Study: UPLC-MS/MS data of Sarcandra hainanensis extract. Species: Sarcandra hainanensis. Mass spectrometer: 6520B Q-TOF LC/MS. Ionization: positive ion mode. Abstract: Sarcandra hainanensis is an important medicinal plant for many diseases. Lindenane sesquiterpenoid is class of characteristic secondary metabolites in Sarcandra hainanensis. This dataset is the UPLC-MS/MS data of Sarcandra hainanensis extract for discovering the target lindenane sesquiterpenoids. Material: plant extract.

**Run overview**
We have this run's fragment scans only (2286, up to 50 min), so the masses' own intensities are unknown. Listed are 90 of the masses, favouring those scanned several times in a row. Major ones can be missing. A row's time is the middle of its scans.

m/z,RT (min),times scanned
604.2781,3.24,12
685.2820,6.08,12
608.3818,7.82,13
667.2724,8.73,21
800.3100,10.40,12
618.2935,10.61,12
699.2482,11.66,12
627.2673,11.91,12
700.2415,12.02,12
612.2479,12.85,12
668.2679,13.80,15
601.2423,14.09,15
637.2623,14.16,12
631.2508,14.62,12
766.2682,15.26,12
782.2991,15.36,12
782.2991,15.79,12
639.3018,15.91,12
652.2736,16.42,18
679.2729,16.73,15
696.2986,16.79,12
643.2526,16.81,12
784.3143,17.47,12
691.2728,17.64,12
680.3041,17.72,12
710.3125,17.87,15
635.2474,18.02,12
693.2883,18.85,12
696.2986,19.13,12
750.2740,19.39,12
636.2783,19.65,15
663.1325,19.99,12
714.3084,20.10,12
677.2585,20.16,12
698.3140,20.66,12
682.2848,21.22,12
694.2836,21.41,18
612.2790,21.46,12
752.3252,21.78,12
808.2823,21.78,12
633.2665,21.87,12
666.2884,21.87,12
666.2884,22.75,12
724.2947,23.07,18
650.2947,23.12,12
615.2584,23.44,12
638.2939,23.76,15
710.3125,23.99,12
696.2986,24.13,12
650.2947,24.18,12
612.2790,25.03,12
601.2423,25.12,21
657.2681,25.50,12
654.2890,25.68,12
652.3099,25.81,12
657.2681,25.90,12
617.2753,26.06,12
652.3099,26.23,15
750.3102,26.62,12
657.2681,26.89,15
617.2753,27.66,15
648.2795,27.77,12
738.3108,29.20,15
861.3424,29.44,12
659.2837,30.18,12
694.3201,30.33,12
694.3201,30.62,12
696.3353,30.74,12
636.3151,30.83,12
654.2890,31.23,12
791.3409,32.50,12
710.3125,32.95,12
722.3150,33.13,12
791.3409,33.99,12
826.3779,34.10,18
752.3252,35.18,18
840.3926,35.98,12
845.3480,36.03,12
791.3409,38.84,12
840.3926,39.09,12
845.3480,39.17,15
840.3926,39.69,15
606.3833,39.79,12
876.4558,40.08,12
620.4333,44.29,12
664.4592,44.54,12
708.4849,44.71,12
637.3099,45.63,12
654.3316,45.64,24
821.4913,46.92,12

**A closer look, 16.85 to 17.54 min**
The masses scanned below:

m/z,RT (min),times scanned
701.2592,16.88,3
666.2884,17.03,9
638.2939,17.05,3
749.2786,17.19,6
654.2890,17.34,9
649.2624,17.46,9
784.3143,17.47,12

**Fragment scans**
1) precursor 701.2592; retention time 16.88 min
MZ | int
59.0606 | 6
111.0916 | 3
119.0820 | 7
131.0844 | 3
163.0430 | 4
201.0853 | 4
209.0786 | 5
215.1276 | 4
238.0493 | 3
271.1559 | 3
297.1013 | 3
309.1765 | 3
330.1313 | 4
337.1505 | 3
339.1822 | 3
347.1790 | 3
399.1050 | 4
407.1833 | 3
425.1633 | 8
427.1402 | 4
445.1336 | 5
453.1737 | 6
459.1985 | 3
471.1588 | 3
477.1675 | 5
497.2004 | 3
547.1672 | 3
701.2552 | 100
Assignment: Likely formula C37H42O12 ([M+Na]+, ion C37H42NaO12+). Another ion of the same compound would help confirm this.
Peak formulas, by exact mass:
131.0844: C10H11+
215.1276: C11H19O4+
330.1313: C15H22O8+•
445.1336: C19H25O12+
471.1588: C23H28NaO9+
701.2552: C37H42NaO12+ precursor

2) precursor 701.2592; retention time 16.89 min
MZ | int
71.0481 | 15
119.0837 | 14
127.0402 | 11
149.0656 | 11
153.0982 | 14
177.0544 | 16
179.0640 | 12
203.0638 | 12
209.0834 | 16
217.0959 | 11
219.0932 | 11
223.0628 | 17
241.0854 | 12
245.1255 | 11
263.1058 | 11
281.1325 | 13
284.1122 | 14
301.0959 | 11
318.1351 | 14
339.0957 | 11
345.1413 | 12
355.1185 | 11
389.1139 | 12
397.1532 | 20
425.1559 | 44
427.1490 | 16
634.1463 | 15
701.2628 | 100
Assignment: Tentative formulas, best first: C34H39F2N4O10+, score 0.81. If right, neutral C34H38F2N4O10, [M+H]+. Under C34H39F2N4O10+: peaks explained: 203.0638 C7H11N2O5+, 179.0640 C5H11N2O5+, 119.0837 C9H11+, 71.0481 C4H7O+.

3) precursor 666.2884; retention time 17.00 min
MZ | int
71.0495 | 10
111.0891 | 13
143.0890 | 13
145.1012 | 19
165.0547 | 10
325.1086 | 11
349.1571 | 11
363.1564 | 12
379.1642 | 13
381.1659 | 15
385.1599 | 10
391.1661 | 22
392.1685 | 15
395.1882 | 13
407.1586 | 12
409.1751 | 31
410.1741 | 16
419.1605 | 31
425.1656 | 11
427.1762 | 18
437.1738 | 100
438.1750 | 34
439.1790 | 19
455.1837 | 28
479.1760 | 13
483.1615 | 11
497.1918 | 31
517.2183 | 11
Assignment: Low-mass fragments fit 145.1012 C11H13+, 71.0495 C4H7O+.

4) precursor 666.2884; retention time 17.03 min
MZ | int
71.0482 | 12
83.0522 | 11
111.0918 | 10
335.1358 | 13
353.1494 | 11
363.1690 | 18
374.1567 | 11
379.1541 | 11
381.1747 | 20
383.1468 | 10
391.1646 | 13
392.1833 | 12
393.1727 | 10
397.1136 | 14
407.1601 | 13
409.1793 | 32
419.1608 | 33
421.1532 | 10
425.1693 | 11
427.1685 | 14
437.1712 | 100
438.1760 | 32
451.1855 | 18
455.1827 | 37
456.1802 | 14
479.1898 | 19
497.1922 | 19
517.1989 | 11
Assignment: Low-mass fragments fit 111.0918 C6H11N2+.

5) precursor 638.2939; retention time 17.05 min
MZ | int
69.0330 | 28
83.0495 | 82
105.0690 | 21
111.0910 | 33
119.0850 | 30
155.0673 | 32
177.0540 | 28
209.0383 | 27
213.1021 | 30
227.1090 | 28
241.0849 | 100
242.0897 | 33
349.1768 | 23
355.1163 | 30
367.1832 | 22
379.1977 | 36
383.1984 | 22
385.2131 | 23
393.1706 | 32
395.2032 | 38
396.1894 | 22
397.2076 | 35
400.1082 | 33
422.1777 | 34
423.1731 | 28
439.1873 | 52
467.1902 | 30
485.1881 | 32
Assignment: Low-mass fragments fit 119.0850 C9H11+, 111.0910 C6H11N2+, 105.0690 C8H9+, 83.0495 C5H7O+.

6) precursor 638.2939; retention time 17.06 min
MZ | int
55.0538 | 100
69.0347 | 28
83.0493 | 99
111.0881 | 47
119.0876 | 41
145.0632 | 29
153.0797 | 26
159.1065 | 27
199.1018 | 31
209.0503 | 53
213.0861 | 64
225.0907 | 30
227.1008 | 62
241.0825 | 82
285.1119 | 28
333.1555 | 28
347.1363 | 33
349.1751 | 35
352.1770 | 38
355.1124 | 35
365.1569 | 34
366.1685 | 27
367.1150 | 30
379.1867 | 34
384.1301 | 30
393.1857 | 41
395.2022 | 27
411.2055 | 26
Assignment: Low-mass fragments fit 55.0538 C4H7+.

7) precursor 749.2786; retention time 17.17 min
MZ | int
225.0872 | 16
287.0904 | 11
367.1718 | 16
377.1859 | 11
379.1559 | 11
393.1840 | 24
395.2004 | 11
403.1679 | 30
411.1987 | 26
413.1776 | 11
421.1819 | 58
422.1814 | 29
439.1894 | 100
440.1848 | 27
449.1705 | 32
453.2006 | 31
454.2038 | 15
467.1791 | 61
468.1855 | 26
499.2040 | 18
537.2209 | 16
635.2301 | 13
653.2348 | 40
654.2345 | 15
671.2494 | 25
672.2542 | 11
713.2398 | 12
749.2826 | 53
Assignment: Best ion formula, uncertain: C40H45O14+.
Structure candidates for C40H44O14 [M+H]+, most likely first:
shizukaol H, COC(=O)C(C)=C1C(=O)C(O)C2(C)C3=C(CC4C5(OC(=O)C6=C5CC5C(O)(COC(=O)C=C(C)COC(=O)C(O)CC(=O)OC6)C6CC6C54C)C13)C1CC12, p=19%
COC(=O)C(C)=C1C(=O)C(O)C2(C)C3=C(CC4C5(OC(=O)C6=C5CC5C(O)(COC(=O)C(C)=CCOC(=O)C(O)CC(=O)OC6)C6CC6C54C)C13)C1CC12, p=12%
COC1=C2C(=O)C3(C)C4CC4C4=CC5C6(OC(=O)C7=C6CC6C(O)(COC(=O)C(C)CCOC(=O)CCC(=O)OC7)C7CC7C65C)C(C43O)C23OOC13C, p=8%
COC(=O)C(C)=C1C(=O)C(O)C2(C)C3=C(CC4C5(OC(=O)C6=C5CC5C(CO)(OC(=O)C(C)=CCOC(=O)C(O)CC(=O)OC6)C6CC6C54C)C13)C1CC12, p=7%
none of these, p=54%
Peak formulas, by exact mass:
287.0904: C16H15O5+
367.1718: C19H27O7+
377.1859: C28H25O+
379.1559: C16H27O10+
393.1840: C28H25O2+
395.2004: C28H27O2+
403.1679: C29H23O2+
411.1987: C21H31O8+
413.1776: C20H29O9+
421.1819: C22H29O8+
439.1894: C29H27O4+
449.1705: C30H25O4+
453.2006: C30H29O4+
537.2209: C34H33O6+
635.2301: C31H39O14+
653.2348: C38H37O10+
671.2494: C38H39O11+ (C2H6O3 lost)
749.2826: C40H45O14+ precursor

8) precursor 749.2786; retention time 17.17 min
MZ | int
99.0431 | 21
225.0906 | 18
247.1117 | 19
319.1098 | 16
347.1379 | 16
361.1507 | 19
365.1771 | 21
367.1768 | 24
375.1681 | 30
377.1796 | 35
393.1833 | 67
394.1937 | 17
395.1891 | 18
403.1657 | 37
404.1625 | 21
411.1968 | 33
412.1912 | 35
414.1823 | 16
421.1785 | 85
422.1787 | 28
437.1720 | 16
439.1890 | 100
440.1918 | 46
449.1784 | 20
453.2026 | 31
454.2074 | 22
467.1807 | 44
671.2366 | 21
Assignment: Best ion formula, uncertain: C40H45O14+.
Structure candidates for C40H44O14 [M+H]+, most likely first:
shizukaol H, COC(=O)C(C)=C1C(=O)C(O)C2(C)C3=C(CC4C5(OC(=O)C6=C5CC5C(O)(COC(=O)C=C(C)COC(=O)C(O)CC(=O)OC6)C6CC6C54C)C13)C1CC12, p=17%
COC(=O)C(C)=C1C(=O)C(O)C2(C)C3=C(CC4C5(OC(=O)C6=C5CC5C(O)(COC(=O)C(C)=CCOC(=O)C(O)CC(=O)OC6)C6CC6C54C)C13)C1CC12, p=12%
COC(=O)C(C)=C1C(=O)C(O)C2(C)C3=C(CC4C5(OC(=O)C6=C5CC5C(CO)(OC(=O)C(C)=CCOC(=O)C(O)CC(=O)OC6)C6CC6C54C)C13)C1CC12, p=11%
none of these, p=60%
Peak formulas, by exact mass:
99.0431: C5H7O2+
247.1117: C18H15O+
319.1098: C24H15O+
365.1771: C16H29O9+
377.1796: C17H29O9+
393.1833: C28H25O2+
403.1657: C29H23O2+
411.1968: C21H31O8+
414.1823: C27H26O4+•
421.1785: C29H25O3+
422.1787: C18H30O11+•
437.1720: C29H25O4+
439.1890: C29H27O4+
449.1784: C23H29O9+
453.2026: C30H29O4+
467.1807: C30H27O5+

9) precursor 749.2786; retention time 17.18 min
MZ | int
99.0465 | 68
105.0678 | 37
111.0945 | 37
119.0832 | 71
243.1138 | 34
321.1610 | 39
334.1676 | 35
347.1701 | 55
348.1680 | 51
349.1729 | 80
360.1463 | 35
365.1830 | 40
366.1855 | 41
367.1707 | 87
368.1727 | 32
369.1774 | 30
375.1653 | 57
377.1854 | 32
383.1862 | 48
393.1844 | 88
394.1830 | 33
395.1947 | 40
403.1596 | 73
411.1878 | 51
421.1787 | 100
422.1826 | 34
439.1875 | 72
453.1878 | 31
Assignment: Best ion formula, uncertain: C40H45O14+.
Structure candidates for C40H44O14 [M+H]+, most likely first:
shizukaol H, COC(=O)C(C)=C1C(=O)C(O)C2(C)C3=C(CC4C5(OC(=O)C6=C5CC5C(O)(COC(=O)C=C(C)COC(=O)C(O)CC(=O)OC6)C6CC6C54C)C13)C1CC12, p=19%
COC(=O)C(C)=C1C(=O)C(O)C2(C)C3=C(CC4C5(OC(=O)C6=C5CC5C(O)(COC(=O)C(C)=CCOC(=O)C(O)CC(=O)OC6)C6CC6C54C)C13)C1CC12, p=15%
COC(=O)C(C)=C1C(=O)C(O)C2(C)C3=C(CC4C5(OC(=O)C6=C5CC5C(CO)(OC(=O)C(C)=CCOC(=O)C(O)CC(=O)OC6)C6CC6C54C)C13)C1CC12, p=8%
COC(=O)C(C)=C1C(=O)C(O)C2(C)C3=C(CC4C5(OC(=O)C6=C5CC5C(O)(COC(=O)C(C)=CCOC(=O)CC(O)C(=O)OC6)C6CC6C54C)C13)C1CC12, p=3%
none of these, p=55%
Peak formulas, by exact mass:
243.1138: C19H15+
321.1610: C25H21+
334.1676: C26H22+•
347.1701: C16H27O8+
348.1680: C23H24O3+•
360.1463: C27H20O+•
367.1707: C19H27O7+
375.1653: C17H27O9+
377.1854: C28H25O+
383.1862: C23H27O5+
393.1844: C28H25O2+
403.1596: C18H27O10+
421.1787: C29H25O3+
439.1875: C29H27O4+
453.1878: C26H29O7+

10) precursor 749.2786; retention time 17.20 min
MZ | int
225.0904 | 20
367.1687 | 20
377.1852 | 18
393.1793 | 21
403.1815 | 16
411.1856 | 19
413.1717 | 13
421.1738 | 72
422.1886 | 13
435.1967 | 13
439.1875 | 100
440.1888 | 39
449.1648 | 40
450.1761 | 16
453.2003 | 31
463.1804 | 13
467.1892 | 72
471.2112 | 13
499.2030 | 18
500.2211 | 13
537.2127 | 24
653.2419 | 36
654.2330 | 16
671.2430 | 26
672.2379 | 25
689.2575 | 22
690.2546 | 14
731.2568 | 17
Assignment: Best ion formula, uncertain: C40H45O14+.
Structure candidates for C40H44O14 [M+H]+, most likely first:
shizukaol H, COC(=O)C(C)=C1C(=O)C(O)C2(C)C3=C(CC4C5(OC(=O)C6=C5CC5C(O)(COC(=O)C=C(C)COC(=O)C(O)CC(=O)OC6)C6CC6C54C)C13)C1CC12, p=18%
COC1=C2C(=O)C3(C)C4CC4C4=CC5C6(OC(=O)C7=C6CC6C(O)(COC(=O)C(C)CCOC(=O)CCC(=O)OC7)C7CC7C65C)C(C43O)C23OOC13C, p=12%
COC(=O)C(C)=C1C(=O)C(O)C2(C)C3=C(CC4C5(OC(=O)C6=C5CC5C(O)(COC(=O)C(C)=CCOC(=O)C(O)CC(=O)OC6)C6CC6C54C)C13)C1CC12, p=12%
COC(=O)C(C)=C1C(=O)C(O)C2(C)C3=C(CC4C5(OC(=O)C6=C5CC5C(CO)(OC(=O)C(C)=CCOC(=O)C(O)CC(=O)OC6)C6CC6C54C)C13)C1CC12, p=5%
none of these, p=53%
Peak formulas, by exact mass:
367.1687: C26H23O2+
377.1852: C28H25O+
403.1815: C15H31O12+
411.1856: C17H31O11+
413.1717: C27H25O4+
439.1875: C29H27O4+
449.1648: C19H29O12+
453.2003: C30H29O4+
463.1804: C20H31O12+
467.1892: C23H31O10+
471.2112: C30H31O5+
499.2030: C20H35O14+
500.2211: C24H36O11+•
671.2430: C38H39O11+ (C2H6O3 lost)
672.2379: C34H40O14+•
689.2575: C38H41O12+ (C2H4O2 lost)

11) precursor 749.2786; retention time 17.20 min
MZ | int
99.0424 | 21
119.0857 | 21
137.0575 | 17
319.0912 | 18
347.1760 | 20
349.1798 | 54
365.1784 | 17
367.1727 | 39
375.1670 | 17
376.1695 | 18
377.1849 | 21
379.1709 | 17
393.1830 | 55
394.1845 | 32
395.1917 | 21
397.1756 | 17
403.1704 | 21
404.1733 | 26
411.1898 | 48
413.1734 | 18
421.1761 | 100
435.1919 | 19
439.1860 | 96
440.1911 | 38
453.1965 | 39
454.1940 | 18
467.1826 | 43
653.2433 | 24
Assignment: Best ion formula, uncertain: C40H45O14+.
Structure candidates for C40H44O14 [M+H]+, most likely first:
shizukaol H, COC(=O)C(C)=C1C(=O)C(O)C2(C)C3=C(CC4C5(OC(=O)C6=C5CC5C(O)(COC(=O)C=C(C)COC(=O)C(O)CC(=O)OC6)C6CC6C54C)C13)C1CC12, p=18%
COC(=O)C(C)=C1C(=O)C(O)C2(C)C3=C(CC4C5(OC(=O)C6=C5CC5C(CO)(OC(=O)C(C)=CCOC(=O)C(O)CC(=O)OC6)C6CC6C54C)C13)C1CC12, p=13%
COC(=O)C(C)=C1C(=O)C(O)C2(C)C3=C(CC4C5(OC(=O)C6=C5CC5C(O)(COC(=O)C(C)=CCOC(=O)C(O)CC(=O)OC6)C6CC6C54C)C13)C1CC12, p=12%
none of these, p=57%
Peak formulas, by exact mass:
99.0424: C5H7O2+
119.0857: C9H11+
347.1760: C27H23+
349.1798: C23H25O3+
365.1784: C16H29O9+
367.1727: C19H27O7+
376.1695: C17H28O9+•
379.1709: C20H27O7+
393.1830: C28H25O2+
395.1917: C17H31O10+
397.1756: C27H25O3+
404.1733: C29H24O2+•
413.1734: C27H25O4+
421.1761: C29H25O3+
435.1919: C30H27O3+
439.1860: C29H27O4+
453.1965: C19H33O12+
454.1940: C26H30O7+•
467.1826: C30H27O5+

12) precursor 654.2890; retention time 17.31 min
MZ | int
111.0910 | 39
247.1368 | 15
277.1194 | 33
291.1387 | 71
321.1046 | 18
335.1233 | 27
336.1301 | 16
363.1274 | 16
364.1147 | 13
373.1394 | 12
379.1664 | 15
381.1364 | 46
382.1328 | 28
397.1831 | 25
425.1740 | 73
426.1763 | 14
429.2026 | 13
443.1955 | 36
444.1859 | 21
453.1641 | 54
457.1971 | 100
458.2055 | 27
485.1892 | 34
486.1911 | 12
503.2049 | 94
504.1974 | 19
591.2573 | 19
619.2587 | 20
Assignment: Best ion formula, uncertain: C35H44NO11+.
Peak formulas, by exact mass:
277.1194: C19H17O2+
291.1387: C20H19O2+
321.1046: C12H19NO9+•
363.1274: C15H23O10+
364.1147: C21H18NO5+
373.1394: C24H21O4+
381.1364: C15H25O11+
382.1328: C14H24NO11+
397.1831: C20H29O8+
429.2026: C28H29O4+
443.1955: C32H27O2+
444.1859: C20H30NO10+
453.1641: C21H27NO10+•
457.1971: C29H29O5+
458.2055: C29H30O5+•
485.1892: C22H31NO11+•
503.2049: C30H31O7+
504.1974: C29H30NO7+
591.2573: C34H39O9+ (CH5NO2 lost)

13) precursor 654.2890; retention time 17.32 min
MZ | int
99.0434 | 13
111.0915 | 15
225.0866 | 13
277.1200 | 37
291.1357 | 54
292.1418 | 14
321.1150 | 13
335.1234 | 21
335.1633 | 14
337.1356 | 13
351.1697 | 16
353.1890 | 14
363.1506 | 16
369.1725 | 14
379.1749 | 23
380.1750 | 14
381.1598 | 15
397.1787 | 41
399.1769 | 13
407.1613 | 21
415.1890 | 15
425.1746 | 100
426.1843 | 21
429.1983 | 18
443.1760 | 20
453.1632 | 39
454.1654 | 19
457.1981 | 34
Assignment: Best ion formula, uncertain: C35H44NO11+.
Peak formulas, by exact mass:
99.0434: C5H7O2+
277.1200: C19H17O2+
291.1357: C20H19O2+
321.1150: C13H21O9+
335.1633: C22H23O3+
353.1890: C26H25O+
363.1506: C15H25NO9+•
369.1725: C15H29O10+
379.1749: C20H27O7+
380.1750: C27H24O2+•
397.1787: C27H25O3+
399.1769: C23H27O6+
415.1890: C27H27O4+
426.1843: C21H30O9+•
429.1983: C20H31NO9+•
443.1760: C20H29NO10+•
453.1632: C21H27NO10+•
457.1981: C29H29O5+

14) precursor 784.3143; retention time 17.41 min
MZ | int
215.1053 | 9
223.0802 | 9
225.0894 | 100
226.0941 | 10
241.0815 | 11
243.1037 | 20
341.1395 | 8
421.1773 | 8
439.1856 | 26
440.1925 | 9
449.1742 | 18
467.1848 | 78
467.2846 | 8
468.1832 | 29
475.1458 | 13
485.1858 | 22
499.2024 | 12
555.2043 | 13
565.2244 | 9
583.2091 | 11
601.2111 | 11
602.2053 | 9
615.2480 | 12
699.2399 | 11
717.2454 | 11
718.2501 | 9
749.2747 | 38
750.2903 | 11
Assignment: The ion is C40H50NO15+.
Peak formulas, by exact mass:
215.1053: C14H15O2+
223.0802: C8H15O7+
243.1037: C18H13N+•
421.1773: C29H25O3+
439.1856: C29H27O4+
440.1925: C21H30NO9+
467.1848: C30H27O5+
468.1832: C22H30NO10+
485.1858: C19H33O14+
555.2043: C26H35O13+
565.2244: C28H37O12+
601.2111: C27H37O15+
602.2053: C26H36NO15+
699.2399: C39H39O12+
717.2454: C39H41O13+
718.2501: C38H40NO13+
749.2747: C40H45O14+ (H2O + NH3 lost)
750.2903: C40H46O14+•

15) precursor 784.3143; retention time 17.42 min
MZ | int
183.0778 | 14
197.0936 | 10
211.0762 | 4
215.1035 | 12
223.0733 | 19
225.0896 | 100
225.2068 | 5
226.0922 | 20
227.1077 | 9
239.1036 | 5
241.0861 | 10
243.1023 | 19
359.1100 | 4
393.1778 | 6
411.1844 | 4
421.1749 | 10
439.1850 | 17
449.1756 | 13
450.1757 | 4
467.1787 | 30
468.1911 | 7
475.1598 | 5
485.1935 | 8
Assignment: The ion is C40H50NO15+. This scan alone may not settle the call.
Peak formulas, by exact mass:
197.0936: C14H13O+
223.0733: C15H11O2+
239.1036: C16H15O2+
241.0861: C15H13O3+
359.1100: C19H19O7+
411.1844: C17H31O11+
421.1749: C29H25O3+
439.1850: C29H27O4+
449.1756: C23H29O9+
450.1757: C22H28NO9+
468.1911: C15H34NO15+
485.1935: C30H29O6+

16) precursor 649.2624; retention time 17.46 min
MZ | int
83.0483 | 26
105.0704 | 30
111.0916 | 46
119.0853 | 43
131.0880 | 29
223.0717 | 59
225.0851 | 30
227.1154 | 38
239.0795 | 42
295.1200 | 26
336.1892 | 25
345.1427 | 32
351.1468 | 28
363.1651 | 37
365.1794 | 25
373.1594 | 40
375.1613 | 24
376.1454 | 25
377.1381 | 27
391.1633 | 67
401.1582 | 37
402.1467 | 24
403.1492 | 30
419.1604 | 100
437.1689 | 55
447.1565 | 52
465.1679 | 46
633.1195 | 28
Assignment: Low-mass fragments fit 119.0853 C9H11+, 111.0916 C6H11N2+, 105.0704 C8H9+.

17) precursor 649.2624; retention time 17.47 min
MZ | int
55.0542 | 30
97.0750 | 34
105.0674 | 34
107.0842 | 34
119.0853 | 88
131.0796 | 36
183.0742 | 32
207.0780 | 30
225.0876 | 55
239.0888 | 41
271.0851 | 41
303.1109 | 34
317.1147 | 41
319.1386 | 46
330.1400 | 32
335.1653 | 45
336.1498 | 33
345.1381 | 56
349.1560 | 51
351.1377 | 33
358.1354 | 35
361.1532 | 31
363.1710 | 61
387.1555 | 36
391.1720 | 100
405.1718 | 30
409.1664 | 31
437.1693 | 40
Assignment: Tentative formulas, best first: C40H38N2NaO5+, score 0.10. Low-mass fragments fit 131.0796 C5H11N2O2+, 119.0853 C9H11+, 55.0542 C4H7+.

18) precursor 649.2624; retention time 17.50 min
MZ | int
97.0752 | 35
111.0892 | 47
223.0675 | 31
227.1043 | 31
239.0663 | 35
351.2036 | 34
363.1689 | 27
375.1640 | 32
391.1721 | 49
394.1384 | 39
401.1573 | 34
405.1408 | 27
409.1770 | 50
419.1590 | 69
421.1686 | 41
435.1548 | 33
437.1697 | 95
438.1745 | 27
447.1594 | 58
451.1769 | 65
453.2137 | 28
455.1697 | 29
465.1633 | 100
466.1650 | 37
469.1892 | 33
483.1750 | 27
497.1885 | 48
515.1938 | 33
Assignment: Tentative formulas, best first: C40H38N2NaO5+, score 0.11. Low-mass fragments fit 97.0752 C5H9N2+.

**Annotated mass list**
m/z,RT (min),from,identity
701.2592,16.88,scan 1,probably C37H42O12 [M+Na]+
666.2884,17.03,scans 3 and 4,unknown
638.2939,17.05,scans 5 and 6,unknown
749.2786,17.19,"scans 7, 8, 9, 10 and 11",tentatively C40H45O14+
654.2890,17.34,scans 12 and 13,tentatively C35H44NO11+
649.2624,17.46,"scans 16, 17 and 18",unknown
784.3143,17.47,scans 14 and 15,C40H50NO15+